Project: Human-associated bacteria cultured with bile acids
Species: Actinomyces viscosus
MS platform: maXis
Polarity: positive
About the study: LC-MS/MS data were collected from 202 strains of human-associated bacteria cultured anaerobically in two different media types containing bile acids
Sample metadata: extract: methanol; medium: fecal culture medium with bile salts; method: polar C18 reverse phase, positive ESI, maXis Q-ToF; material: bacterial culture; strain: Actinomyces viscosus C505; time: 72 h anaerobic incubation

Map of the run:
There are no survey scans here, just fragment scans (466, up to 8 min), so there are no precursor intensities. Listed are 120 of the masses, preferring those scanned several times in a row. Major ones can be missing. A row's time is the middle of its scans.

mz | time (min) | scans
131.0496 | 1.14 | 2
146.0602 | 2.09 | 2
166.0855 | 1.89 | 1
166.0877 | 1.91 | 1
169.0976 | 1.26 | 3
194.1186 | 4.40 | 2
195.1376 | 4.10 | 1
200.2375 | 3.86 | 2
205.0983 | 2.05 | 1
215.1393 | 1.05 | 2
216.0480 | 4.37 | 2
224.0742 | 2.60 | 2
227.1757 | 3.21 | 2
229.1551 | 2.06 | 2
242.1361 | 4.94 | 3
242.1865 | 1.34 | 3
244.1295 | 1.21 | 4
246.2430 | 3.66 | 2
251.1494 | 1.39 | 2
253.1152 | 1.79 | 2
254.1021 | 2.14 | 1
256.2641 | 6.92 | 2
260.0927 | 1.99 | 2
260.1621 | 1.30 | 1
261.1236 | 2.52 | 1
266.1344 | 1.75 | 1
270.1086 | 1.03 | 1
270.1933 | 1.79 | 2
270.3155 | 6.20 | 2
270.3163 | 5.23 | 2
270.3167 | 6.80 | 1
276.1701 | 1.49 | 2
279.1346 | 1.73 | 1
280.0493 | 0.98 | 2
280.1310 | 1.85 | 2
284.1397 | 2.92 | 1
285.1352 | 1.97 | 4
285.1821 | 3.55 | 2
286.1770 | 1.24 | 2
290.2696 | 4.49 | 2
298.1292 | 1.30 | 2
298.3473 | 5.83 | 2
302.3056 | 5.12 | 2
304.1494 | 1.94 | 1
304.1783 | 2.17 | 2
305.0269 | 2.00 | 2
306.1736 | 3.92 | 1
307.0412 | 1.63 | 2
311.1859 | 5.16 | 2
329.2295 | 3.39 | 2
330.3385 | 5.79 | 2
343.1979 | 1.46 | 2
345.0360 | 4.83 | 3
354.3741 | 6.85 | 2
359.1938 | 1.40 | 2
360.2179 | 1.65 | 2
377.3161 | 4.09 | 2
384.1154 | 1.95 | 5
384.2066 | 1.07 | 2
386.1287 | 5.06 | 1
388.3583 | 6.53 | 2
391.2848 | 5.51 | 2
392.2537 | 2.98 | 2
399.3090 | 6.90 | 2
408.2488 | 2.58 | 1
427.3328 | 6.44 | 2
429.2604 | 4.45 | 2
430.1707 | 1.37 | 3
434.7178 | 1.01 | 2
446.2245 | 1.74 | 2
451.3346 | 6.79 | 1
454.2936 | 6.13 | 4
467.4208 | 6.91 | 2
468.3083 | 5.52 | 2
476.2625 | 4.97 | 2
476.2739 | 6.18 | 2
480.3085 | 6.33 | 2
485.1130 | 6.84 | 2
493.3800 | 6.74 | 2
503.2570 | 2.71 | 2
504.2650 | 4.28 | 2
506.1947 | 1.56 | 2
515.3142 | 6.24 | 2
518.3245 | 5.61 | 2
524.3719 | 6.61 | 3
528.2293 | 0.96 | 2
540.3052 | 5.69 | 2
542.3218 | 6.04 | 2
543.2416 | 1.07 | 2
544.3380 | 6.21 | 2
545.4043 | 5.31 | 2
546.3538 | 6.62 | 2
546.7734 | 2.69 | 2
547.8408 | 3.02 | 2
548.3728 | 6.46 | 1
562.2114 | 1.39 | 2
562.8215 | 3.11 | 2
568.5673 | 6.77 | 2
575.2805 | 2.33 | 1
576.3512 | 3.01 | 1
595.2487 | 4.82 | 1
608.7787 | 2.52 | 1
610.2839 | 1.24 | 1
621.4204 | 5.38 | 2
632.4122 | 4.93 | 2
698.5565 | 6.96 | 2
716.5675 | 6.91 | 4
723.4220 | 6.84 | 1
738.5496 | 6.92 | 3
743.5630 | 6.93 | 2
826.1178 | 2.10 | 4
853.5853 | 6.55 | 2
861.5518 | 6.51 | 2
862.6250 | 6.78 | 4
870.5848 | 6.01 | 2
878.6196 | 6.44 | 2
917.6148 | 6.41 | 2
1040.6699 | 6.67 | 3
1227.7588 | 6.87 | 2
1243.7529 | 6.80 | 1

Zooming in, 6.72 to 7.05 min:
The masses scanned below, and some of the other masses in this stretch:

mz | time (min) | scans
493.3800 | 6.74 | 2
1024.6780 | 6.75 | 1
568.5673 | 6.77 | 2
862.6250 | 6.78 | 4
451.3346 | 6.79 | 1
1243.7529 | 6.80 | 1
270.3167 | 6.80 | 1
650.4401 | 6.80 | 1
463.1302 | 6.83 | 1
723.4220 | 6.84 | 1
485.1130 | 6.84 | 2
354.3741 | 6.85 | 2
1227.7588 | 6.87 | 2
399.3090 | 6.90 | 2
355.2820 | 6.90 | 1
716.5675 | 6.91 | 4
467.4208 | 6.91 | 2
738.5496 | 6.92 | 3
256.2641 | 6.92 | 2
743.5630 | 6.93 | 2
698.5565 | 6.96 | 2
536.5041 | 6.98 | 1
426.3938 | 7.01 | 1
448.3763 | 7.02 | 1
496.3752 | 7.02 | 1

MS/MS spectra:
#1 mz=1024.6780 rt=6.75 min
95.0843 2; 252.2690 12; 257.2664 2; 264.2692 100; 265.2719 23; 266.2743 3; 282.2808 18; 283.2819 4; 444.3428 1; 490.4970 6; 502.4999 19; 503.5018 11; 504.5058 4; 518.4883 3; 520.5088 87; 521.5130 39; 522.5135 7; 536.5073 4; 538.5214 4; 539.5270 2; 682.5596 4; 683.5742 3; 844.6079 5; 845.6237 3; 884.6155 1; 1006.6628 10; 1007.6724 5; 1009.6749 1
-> Tentatively iGb3Cer d18:1/16:0, CCCCCCCCCCCCCC=CC(O)C(COC1OC(CO)C(OC2OC(CO)C(O)C(OC3OC(CO)C(O)C(O)C3O)C2O)C(O)C1O)NC(=O)CCCCCCCCCCCCCCC or a related isomer (C52H97NO18, [M+H]+).

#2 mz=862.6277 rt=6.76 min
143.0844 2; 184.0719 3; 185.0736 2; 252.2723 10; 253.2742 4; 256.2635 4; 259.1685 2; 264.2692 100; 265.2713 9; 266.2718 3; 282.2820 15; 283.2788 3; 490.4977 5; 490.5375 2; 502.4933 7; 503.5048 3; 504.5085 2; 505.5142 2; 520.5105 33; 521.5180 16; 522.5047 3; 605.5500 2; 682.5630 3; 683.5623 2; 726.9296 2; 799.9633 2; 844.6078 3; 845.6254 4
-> Lipid Hex2Cer 18:1;O2/16:0 (C46H87NO13, [M+H]+), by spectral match. Double-bond positions are not determined. Compound class: dihexosylceramide.
Assigned peaks:
- 256.2635 = C16H34NO+
- 264.2692 = C18H34N+
- 490.4977 = C33H64NO+
- 520.5105 = C34H66NO2+
- 682.5630 = C40H76NO7+ (C6H12O6 lost)

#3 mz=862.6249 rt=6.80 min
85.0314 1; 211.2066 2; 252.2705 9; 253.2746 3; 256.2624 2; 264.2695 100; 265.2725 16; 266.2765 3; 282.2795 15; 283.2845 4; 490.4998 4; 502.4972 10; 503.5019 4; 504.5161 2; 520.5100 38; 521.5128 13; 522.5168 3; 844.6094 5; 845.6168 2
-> [M+H]+ of Hex2Cer 18:1;O2/16:0, C46H87NO13; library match, given at the level the spectrum supports. (dihexosylceramide).
Assigned peaks:
- 252.2705 = C17H34N+
- 264.2695 = C18H34N+
- 282.2795 = C18H36NO+
- 490.4998 = C33H64NO+
- 502.4972 = C34H64NO+
- 504.5161 = C34H66NO+
- 520.5100 = C34H66NO2+

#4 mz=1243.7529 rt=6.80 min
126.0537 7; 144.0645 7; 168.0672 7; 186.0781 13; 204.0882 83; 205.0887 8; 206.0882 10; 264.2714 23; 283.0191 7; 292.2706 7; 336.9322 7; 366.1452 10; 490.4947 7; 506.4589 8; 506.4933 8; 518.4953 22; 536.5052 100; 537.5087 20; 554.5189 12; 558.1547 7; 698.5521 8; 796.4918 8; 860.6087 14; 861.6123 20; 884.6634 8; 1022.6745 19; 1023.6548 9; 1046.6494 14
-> Likely formula C60H110N2O24 ([M+H]+, ion C60H111N2O24+). Estimated probability 0.74. Likely class: Sphingolipids.
Assigned peaks:
- 186.0781 = C11H10N2O+•
- 204.0882 = C8H14NO5+
- 283.0191 = C10H7N2O8+
- 506.4589 = C32H60NO3+
- 506.4933 = C33H64NO2+
- 518.4953 = C34H64NO2+
- 796.4918 = C35H74NO18+
- 861.6123 = C43H89O16+
- 1046.6494 = C50H96NO21+ (C10H15NO3 lost)
Possible structures for C60H110N2O24 [M+H]+ (probability):
- Gb4Cer t18:0/16:1, CCCCCCCCCC=CCCCCC(=O)NC(COC1OC(CO)C(OC2OC(CO)C(OC3OC(CO)C(O)C(OC4OC(CO)C(O)C(O)C4NC(C)=O)C3O)C(O)C2O)C(O)C1O)C(O)C(O)CCCCCCCCCCCCCC (38%)
- iGb4Cer t18:0/16:1, CCCCCCC=CCCCCCCCC(=O)NC(COC1OC(CO)C(OC2OC(CO)C(O)C(OC3OC(CO)C(O)C(OC4OC(CO)C(O)C(O)C4NC(C)=O)C3O)C2O)C(O)C1O)C(O)C(O)CCCCCCCCCCCCCC (23%)
- GA1 t18:0/16:1, CCCCCCCCCC=CCCCCC(=O)NC(COC1OC(CO)C(OC2OC(CO)C(OC3OC(CO)C(O)C(OC4OC(CO)C(O)C(O)C4O)C3NC(C)=O)C(O)C2O)C(O)C1O)C(O)C(O)CCCCCCCCCCCCCC (5%)
- none of these (34%)

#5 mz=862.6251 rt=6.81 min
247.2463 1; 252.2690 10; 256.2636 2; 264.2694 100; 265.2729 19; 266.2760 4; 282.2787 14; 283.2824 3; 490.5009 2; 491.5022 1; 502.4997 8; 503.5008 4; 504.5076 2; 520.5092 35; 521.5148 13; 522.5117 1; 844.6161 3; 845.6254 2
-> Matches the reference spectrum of Hex2Cer 18:1;O2/16:0: C46H87NO13, ion [M+H]+. Double-bond positions are not determined. Class: dihexosylceramide.
Assigned peaks:
- 252.2690 = C17H34N+
- 256.2636 = C16H34NO+
- 264.2694 = C18H34N+
- 282.2787 = C18H36NO+
- 490.5009 = C33H64NO+
- 502.4997 = C34H64NO+
- 520.5092 = C34H66NO2+
- 844.6161 = C46H86NO12+ (H2O lost)

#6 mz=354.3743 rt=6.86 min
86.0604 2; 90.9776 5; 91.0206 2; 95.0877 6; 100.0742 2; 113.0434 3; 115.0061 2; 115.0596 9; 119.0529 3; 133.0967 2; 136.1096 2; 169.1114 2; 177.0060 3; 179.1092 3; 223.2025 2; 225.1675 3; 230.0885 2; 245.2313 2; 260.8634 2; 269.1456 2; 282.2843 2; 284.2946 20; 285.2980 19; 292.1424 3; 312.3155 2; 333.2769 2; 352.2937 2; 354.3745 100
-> Best ion formula, uncertain: C23H48NO+. This scan alone may not settle the call.

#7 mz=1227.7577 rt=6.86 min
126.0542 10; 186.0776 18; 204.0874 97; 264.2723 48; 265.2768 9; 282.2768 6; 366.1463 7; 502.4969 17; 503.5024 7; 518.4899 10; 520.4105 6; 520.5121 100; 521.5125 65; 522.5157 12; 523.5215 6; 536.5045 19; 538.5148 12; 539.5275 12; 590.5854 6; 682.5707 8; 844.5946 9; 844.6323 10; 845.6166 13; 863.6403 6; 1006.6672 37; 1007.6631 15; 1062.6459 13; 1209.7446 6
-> The ion is C60H111N2O23+. Much of the strong signal is not assigned to this ion.

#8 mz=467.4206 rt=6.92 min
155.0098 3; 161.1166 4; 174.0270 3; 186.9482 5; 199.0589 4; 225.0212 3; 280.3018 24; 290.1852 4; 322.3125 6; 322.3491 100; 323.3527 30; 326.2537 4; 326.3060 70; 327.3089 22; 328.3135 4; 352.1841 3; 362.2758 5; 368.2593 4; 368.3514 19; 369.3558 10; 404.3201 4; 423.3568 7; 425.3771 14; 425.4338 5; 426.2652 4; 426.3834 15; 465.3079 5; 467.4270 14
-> Best ion formula, uncertain: C28H55N2O3+. Estimated probability 0.53.
Assigned peaks:
- 280.3018 = C19H38N+ (C9H17NO3 lost)
- 322.3125 = C21H40NO+ (C7H15NO2 lost)
- 322.3491 = C22H44N+ (C6H11NO3 lost)
- 326.3060 = C20H40NO2+ (C8H15NO lost)
- 368.3514 = C23H46NO2+ (C5H9NO lost)
- 423.3568 = C25H47N2O3+ (C3H8 lost)
- 425.3771 = C25H49N2O3+ (C3H6 lost)
- 467.4270 = C28H55N2O3+ precursor

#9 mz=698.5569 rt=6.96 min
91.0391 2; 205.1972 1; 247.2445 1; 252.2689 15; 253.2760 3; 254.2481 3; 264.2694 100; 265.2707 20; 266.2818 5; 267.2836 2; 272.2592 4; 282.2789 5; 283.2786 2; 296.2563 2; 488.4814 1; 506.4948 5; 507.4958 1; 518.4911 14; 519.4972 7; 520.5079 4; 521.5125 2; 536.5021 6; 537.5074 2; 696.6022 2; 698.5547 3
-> The fragments point to hexosylceramide: HexCer 18:1;O2/16:1, C40H75NO8, [M+H]+.
Assigned peaks:
- 252.2689 = C17H34N+
- 264.2694 = C18H34N+
- 282.2789 = C18H36NO+
- 506.4948 = C33H64NO2+ (C7H12O6 lost)
- 520.5079 = C34H66NO2+ (C6H10O6 lost)
- 536.5021 = C34H66NO3+ (C6H10O5 lost)
- 698.5547 = C40H76NO8+ precursor

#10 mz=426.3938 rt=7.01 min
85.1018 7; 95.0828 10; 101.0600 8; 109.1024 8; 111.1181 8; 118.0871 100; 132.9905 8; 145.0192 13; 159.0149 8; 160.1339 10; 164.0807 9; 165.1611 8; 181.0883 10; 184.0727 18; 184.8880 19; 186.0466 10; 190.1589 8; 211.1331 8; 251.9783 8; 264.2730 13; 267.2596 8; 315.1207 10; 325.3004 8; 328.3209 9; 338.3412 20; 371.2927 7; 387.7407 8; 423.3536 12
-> Best ion formula, uncertain: C26H52NO3+. Estimated probability 0.80.
Assigned peaks:
- 85.1018 = C6H13+
- 101.0600 = C5H9O2+
- 109.1024 = C8H13+
- 118.0871 = C5H12NO2+
- 160.1339 = C8H18NO2+
- 190.1589 = C13H20N+
- 211.1331 = C12H19O3+
- 328.3209 = C20H42NO2+ (C6H10O lost)
- 338.3412 = C22H44NO+ (C4H8O2 lost)

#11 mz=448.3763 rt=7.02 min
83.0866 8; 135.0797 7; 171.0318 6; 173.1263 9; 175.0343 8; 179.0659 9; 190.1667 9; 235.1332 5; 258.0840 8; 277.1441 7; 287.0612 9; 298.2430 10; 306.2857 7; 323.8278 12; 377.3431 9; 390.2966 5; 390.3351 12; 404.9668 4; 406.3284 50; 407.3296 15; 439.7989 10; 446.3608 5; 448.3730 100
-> Neutral losses: C3H6 to 406.3284. Fragments with one fitting formula: 83.0866 C6H11+.

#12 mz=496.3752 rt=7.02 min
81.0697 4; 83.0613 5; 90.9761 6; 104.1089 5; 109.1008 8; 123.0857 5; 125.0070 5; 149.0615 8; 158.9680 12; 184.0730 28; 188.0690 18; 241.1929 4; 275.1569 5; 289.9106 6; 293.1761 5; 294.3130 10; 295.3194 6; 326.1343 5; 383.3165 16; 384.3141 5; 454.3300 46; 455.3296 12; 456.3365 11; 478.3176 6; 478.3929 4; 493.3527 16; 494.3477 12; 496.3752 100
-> Best ion formula, uncertain: C25H55NO6P+. This scan alone may not settle the call.

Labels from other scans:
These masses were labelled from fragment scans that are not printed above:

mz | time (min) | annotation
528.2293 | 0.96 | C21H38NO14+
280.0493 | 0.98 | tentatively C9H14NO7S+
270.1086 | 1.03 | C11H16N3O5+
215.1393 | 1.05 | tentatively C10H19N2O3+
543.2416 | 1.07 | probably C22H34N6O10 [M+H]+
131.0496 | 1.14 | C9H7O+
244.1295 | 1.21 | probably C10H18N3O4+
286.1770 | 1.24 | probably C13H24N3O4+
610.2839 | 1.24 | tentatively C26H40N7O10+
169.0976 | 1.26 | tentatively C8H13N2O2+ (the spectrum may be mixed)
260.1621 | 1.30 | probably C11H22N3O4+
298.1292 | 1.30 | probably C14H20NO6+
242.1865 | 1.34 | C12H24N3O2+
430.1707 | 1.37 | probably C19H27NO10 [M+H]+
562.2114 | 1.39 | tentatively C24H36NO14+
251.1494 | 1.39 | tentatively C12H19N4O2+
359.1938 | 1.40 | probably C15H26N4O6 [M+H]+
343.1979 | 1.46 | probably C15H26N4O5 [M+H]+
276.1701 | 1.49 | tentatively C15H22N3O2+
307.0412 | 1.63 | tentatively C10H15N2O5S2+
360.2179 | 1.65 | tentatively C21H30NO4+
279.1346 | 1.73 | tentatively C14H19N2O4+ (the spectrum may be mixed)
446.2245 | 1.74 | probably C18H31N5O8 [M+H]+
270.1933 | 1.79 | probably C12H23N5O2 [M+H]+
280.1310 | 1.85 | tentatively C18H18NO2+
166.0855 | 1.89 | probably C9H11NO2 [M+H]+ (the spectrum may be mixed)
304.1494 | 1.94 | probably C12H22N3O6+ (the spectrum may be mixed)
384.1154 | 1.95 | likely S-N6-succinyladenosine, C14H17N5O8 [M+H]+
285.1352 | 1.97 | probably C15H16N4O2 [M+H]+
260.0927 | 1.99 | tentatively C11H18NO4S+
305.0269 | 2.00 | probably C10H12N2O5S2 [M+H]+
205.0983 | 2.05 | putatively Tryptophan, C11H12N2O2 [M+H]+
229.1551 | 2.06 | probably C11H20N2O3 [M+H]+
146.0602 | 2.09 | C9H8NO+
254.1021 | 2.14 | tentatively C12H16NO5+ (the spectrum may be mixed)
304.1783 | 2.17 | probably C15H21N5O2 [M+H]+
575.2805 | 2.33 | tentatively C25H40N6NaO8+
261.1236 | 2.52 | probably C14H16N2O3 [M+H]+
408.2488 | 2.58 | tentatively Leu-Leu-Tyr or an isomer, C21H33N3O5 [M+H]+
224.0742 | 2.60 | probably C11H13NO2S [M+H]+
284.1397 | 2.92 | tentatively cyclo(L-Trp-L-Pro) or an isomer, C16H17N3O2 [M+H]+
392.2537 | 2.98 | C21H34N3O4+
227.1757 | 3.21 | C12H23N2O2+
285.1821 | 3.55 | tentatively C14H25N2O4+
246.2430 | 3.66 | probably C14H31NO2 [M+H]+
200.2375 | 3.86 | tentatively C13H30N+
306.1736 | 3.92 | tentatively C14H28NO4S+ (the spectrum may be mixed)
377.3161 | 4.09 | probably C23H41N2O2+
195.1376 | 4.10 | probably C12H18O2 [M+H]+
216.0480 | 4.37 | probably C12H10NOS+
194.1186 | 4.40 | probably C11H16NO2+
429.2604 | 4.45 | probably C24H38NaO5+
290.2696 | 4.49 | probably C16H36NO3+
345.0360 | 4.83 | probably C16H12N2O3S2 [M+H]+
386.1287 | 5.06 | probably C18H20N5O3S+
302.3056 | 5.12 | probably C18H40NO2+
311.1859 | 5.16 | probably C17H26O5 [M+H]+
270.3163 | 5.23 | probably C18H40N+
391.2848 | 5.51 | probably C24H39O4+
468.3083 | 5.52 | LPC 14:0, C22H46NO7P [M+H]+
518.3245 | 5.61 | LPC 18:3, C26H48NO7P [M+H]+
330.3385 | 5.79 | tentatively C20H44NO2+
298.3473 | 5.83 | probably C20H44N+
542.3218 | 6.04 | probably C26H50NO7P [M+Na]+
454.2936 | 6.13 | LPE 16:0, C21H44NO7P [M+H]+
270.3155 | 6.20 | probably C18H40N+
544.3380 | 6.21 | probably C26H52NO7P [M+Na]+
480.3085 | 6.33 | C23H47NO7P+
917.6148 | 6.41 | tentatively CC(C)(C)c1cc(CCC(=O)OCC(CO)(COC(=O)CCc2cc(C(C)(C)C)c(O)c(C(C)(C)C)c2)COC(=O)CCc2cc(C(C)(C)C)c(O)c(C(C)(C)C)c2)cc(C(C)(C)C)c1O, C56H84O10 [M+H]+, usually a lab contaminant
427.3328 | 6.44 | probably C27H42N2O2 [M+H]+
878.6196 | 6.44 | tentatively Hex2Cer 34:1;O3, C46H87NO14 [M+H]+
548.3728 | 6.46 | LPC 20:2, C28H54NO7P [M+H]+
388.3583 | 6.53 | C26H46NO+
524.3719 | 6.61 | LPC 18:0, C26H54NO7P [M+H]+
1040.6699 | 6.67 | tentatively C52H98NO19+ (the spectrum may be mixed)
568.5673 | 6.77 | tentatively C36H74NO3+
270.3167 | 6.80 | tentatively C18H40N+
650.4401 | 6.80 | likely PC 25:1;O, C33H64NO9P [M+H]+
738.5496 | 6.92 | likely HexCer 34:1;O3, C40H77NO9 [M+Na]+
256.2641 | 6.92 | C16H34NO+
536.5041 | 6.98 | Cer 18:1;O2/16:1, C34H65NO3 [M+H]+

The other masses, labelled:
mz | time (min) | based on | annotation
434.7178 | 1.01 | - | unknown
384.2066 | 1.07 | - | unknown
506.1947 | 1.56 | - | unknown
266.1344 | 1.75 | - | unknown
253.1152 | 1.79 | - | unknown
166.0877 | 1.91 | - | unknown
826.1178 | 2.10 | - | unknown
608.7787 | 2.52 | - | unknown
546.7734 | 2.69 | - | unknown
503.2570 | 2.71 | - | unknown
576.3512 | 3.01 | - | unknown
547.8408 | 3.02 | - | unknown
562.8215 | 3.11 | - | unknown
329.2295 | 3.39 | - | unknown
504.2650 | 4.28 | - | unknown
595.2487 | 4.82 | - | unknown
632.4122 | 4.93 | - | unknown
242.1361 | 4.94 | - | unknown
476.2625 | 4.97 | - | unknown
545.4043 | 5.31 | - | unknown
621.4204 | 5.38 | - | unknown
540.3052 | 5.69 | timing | probably [M+Na]+ of the molecule that gives 518.3245 (LPC 18:3)
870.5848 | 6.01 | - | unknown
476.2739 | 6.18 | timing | probably [M+Na]+ of the molecule that gives 454.2936 (LPE 16:0)
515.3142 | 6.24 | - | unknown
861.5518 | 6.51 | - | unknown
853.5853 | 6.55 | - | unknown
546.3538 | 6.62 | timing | probably [M+Na]+ of the molecule that gives 524.3719 (LPC 18:0)
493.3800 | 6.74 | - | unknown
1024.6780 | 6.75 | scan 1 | tentatively iGb3Cer d18:1/16:0 or an isomer, C52H97NO18 [M+H]+
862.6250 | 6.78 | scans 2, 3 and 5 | putatively Hex2Cer 18:1;O2/16:0, C46H87NO13 [M+H]+
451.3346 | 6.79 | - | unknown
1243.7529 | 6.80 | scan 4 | probably C60H110N2O24 [M+H]+
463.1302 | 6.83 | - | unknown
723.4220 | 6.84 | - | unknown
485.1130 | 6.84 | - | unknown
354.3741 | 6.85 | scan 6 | tentatively C23H48NO+
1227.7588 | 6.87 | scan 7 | probably C60H111N2O23+ (the spectrum may be mixed)
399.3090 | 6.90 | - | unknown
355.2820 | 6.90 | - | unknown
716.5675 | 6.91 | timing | probably [M+H]+ of the molecule that gives 738.5496 (likely HexCer 34:1;O3)
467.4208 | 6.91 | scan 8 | tentatively C28H55N2O3+
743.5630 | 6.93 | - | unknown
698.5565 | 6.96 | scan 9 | HexCer 18:1;O2/16:1, C40H75NO8 [M+H]+
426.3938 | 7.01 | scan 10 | tentatively C26H52NO3+
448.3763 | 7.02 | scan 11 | unknown
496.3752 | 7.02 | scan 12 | tentatively C25H55NO6P+

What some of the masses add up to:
- At 5.61 min, 2 masses probably come from one molecule, LPC 18:3 (C26H48NO7P): 518.3245 [M+H]+ and 540.3052 [M+Na]+.
- At 6.13 min, 2 masses probably come from one molecule, LPE 16:0 (C21H44NO7P): 454.2936 [M+H]+ and 476.2739 [M+Na]+.
- At 6.61 min, 2 masses probably come from one molecule, LPC 18:0 (C26H54NO7P): 524.3719 [M+H]+ and 546.3538 [M+Na]+.
- At 6.92 min, 2 masses probably come from one molecule, likely HexCer 34:1;O3 (C40H77NO9): 738.5496 [M+Na]+ and 716.5675 [M+H]+.